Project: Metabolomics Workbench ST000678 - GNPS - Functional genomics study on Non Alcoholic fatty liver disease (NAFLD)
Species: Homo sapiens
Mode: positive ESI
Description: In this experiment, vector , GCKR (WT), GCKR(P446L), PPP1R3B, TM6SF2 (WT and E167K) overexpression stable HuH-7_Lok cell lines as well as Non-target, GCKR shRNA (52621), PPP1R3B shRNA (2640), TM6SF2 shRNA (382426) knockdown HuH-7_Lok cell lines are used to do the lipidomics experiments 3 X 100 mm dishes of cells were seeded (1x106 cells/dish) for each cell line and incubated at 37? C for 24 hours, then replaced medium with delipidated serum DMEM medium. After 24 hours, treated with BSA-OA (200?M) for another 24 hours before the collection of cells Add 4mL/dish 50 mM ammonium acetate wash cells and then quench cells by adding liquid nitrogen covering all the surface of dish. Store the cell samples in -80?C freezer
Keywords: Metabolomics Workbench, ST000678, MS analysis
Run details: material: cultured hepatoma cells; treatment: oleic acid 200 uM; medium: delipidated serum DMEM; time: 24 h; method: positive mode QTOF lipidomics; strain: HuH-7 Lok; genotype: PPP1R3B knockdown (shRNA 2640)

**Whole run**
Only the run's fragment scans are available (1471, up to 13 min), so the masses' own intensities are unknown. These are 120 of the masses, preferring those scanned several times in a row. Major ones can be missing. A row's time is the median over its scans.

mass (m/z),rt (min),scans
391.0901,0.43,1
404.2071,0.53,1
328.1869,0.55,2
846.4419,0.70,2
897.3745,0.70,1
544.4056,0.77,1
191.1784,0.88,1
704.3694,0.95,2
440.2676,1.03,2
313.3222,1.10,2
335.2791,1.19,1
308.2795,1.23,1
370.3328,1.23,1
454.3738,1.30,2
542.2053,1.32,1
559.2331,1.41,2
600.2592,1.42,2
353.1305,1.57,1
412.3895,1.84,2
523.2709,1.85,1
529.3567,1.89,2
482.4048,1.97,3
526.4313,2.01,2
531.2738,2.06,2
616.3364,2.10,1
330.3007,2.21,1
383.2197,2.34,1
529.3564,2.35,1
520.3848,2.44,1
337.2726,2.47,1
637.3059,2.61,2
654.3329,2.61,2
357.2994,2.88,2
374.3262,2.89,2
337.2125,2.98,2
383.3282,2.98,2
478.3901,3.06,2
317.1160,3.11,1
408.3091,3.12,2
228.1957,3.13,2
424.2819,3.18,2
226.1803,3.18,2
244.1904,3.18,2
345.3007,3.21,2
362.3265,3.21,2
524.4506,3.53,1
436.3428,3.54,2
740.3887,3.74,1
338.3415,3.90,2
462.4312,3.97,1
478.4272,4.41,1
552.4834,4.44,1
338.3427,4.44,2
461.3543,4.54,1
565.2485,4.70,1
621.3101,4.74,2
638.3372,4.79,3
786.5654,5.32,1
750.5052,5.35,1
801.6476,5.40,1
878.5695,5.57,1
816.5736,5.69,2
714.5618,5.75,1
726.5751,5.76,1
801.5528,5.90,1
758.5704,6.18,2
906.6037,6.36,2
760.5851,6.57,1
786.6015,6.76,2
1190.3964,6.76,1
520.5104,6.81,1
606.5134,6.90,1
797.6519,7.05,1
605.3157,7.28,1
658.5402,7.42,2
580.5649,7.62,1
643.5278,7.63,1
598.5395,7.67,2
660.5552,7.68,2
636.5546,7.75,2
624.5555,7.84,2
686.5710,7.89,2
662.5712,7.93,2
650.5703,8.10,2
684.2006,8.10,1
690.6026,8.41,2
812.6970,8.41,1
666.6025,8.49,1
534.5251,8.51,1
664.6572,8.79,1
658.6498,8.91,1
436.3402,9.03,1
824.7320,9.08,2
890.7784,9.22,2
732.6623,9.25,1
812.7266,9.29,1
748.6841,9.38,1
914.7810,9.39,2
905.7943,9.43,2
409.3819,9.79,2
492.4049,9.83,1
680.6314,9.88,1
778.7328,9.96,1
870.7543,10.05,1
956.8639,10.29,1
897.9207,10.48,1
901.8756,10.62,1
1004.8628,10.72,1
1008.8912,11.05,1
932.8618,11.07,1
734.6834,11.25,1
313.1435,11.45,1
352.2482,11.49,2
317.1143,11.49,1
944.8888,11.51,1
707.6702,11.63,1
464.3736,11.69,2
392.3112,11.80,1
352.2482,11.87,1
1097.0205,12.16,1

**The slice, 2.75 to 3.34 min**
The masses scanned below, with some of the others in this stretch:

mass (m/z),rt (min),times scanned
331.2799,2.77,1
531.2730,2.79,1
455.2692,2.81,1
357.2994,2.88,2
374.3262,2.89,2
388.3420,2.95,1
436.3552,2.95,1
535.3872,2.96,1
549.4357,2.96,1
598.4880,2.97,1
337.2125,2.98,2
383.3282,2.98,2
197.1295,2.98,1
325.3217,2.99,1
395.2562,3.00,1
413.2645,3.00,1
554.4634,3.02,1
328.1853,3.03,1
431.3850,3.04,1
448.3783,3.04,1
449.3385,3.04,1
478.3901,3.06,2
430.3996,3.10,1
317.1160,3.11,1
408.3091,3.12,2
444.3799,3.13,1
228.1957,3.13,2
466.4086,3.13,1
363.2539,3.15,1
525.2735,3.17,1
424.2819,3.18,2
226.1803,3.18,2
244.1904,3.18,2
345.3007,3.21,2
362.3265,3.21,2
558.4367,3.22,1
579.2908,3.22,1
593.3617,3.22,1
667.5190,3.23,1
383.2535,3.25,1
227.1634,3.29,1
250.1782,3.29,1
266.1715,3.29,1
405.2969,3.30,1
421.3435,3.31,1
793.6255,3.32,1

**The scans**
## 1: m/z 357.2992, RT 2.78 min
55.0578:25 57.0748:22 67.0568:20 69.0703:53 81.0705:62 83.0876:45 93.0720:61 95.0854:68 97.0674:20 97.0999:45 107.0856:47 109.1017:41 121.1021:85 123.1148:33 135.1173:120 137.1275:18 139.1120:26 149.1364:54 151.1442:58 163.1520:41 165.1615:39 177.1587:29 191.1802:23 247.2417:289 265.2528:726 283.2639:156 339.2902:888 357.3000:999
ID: Composition C21H41O4+; not identified further. Class: Glycerolipids.

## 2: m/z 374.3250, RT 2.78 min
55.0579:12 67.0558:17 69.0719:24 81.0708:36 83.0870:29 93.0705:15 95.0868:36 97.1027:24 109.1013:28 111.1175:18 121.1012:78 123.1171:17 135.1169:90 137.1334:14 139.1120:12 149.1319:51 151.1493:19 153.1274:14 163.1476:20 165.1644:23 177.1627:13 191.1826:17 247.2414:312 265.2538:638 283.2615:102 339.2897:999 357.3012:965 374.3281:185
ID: [M+NH4]+ of MG 18:1, C21H40O4.

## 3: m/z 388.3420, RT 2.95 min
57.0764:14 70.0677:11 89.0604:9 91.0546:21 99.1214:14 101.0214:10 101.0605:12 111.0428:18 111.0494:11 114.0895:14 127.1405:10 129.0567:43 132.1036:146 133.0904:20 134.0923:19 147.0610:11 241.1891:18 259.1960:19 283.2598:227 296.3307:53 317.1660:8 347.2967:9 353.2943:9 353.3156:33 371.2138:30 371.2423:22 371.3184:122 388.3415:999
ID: Best ion formula, uncertain: C22H46NO4+.

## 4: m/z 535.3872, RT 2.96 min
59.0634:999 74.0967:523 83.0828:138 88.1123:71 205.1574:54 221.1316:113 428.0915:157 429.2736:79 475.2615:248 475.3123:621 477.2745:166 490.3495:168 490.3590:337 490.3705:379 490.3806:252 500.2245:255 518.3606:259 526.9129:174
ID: Losses from the precursor: NH3 to 518.3606. Fragments with one fitting formula: 88.1123 C5H14N+, 74.0967 C4H12N+. Formula: undetermined. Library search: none.

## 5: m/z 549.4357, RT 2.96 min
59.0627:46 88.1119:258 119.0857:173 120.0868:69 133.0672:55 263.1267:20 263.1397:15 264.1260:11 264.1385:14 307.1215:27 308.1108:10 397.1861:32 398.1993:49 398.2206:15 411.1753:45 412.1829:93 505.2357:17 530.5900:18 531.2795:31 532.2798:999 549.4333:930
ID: Fragments with one fitting formula: 119.0857 C9H11+, 88.1119 C5H14N+. Formula: undetermined. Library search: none.

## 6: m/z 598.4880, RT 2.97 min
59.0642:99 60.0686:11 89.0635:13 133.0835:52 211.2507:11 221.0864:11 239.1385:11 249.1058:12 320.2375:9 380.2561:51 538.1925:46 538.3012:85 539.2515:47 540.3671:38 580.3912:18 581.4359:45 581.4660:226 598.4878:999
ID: Composition C31H68NO9+; not identified further. A better scan would help confirm this.

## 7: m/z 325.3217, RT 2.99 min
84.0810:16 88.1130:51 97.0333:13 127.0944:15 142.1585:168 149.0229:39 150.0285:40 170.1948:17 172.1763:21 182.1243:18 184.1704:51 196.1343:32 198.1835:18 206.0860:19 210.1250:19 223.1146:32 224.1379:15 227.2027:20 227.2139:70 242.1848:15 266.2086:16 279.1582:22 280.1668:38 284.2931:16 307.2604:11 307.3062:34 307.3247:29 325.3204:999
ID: Best ion formula, uncertain: C20H41N2O+.

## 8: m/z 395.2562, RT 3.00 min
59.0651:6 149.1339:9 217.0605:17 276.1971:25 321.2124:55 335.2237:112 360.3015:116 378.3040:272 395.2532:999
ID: Best ion formula, uncertain: C21H40KO4+. This ion alone may not settle the call.

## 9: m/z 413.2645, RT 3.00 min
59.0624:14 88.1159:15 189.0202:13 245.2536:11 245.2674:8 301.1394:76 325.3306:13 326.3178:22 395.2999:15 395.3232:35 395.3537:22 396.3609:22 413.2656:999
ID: Tentatively Diisooctyl phthalate, CC(C)CCCCCOC(=O)c1ccccc1C(=O)OCCCCCC(C)C or a related isomer (C24H38O4, [M+Na]+).

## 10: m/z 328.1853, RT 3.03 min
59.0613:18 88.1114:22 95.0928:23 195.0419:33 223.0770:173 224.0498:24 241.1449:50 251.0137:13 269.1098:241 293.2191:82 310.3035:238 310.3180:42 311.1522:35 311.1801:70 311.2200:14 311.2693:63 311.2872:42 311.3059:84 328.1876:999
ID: Fragments with one fitting formula: 88.1114 C5H14N+, 59.0613 C2H7N2+. Formula: undetermined. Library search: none.

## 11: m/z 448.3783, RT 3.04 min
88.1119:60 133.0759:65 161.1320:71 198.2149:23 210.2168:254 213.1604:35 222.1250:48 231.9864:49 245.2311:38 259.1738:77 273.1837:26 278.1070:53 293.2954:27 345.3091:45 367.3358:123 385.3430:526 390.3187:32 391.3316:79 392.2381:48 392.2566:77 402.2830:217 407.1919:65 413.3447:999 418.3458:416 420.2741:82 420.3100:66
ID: Composition C28H50NO3+; not identified further.

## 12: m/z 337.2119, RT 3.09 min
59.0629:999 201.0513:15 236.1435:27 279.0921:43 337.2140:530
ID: Best ion formula, uncertain: C18H29N2O4+. Some main peaks are unassigned, so the spectrum may be mixed.

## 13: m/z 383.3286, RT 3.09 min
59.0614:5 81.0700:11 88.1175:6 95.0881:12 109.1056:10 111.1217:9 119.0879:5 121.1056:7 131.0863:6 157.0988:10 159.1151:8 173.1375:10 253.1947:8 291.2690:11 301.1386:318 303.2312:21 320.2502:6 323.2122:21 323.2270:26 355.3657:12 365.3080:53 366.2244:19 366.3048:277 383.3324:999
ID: Best ion formula, uncertain: C27H43O+. The call may need more than this one scan.

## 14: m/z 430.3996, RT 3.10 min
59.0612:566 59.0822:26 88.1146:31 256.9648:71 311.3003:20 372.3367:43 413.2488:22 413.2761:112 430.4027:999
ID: Fragments with one fitting formula: 59.0612 C2H7N2+. Candidate ion formulas, none certain: C24H52N3O3+ 0.12. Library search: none.

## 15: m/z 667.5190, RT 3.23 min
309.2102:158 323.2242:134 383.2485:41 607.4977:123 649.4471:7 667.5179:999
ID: Losses from the precursor: C2H4O2 to 607.4977. Candidate ion formulas, none certain: C36H77O6P2+ 0.21. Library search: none.

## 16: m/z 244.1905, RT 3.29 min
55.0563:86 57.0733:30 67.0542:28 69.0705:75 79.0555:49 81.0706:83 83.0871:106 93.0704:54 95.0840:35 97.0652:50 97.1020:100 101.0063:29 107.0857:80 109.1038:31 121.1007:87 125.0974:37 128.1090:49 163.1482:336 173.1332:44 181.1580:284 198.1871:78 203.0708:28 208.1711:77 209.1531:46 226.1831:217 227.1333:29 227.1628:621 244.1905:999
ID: Composition C13H26NO3+; not identified further. Class: Fatty Acyls.

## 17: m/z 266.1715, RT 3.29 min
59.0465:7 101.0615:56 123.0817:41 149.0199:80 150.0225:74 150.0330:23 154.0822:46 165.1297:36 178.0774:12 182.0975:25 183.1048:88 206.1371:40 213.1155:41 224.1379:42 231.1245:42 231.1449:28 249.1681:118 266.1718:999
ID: Composition C13H25NNaO3+; not identified further. This ion alone may not settle the call.

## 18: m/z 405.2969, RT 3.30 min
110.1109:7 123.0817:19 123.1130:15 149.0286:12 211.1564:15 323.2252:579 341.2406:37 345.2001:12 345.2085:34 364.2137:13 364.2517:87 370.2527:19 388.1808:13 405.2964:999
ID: Composition C23H42NaO4+; not identified further. This ion alone may not settle the call.

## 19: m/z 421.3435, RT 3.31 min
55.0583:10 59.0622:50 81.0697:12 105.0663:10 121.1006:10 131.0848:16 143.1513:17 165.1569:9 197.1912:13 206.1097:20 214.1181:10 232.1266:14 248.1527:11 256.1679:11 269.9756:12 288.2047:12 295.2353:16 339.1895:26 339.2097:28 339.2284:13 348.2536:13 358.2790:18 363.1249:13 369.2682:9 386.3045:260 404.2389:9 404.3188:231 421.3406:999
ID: Losses from the precursor: NH3 to 404.3188, H2O + NH3 to 386.3045. Best ion formula, uncertain: C25H45N2O3+.

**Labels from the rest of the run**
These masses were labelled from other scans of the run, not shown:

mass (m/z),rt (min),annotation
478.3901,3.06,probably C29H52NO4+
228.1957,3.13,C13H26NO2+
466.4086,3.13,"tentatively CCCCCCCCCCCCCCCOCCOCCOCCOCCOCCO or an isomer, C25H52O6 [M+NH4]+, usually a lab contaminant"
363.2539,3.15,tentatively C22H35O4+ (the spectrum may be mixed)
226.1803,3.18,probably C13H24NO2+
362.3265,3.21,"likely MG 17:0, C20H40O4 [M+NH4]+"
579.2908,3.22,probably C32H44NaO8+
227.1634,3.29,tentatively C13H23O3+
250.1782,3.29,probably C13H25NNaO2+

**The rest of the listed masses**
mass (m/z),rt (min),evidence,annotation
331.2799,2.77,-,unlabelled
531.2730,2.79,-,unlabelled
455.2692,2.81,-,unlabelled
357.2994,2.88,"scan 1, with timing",probably [M+H]+ of the molecule that gives 374.3262 (MG 18:1)
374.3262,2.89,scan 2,"MG 18:1, C21H40O4 [M+NH4]+"
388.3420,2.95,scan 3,tentatively C22H46NO4+
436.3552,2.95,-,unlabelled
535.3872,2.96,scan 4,unlabelled
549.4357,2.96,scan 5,unlabelled
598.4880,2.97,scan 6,probably C31H68NO9+
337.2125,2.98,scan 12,tentatively C18H29N2O4+ (the spectrum may be mixed)
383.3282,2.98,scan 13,tentatively C27H43O+
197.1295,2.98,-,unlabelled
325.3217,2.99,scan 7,tentatively C20H41N2O+
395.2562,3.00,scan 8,tentatively C21H40KO4+
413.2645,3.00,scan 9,"tentatively Diisooctyl phthalate or an isomer, C24H38O4 [M+Na]+, usually a lab contaminant"
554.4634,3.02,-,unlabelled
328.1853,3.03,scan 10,unlabelled
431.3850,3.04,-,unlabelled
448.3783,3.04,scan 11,probably C28H50NO3+
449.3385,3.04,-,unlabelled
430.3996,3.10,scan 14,unlabelled
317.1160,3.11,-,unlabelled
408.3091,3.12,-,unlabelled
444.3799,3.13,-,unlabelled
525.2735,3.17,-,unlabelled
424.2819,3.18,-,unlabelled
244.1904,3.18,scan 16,C13H26NO3+
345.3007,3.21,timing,probably [M+H]+ of the molecule that gives 362.3265 (likely MG 17:0)
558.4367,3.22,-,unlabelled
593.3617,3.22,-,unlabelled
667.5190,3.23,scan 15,unlabelled
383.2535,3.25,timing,probably [M+K]+ of the molecule that gives 362.3265 (likely MG 17:0)
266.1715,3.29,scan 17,probably C13H25NNaO3+
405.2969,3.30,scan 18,probably C23H42NaO4+
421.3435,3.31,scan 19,tentatively C25H45N2O3+
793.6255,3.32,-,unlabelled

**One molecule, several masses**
- At 2.89 min, 2 masses probably come from one molecule, MG 18:1 (C21H40O4): 374.3262 [M+NH4]+ and 357.2994 [M+H]+.
- At 3.21 min, 3 masses probably come from one molecule, likely MG 17:0 (C20H40O4): 362.3265 [M+NH4]+, 345.3007 [M+H]+ and 383.2535 [M+K]+.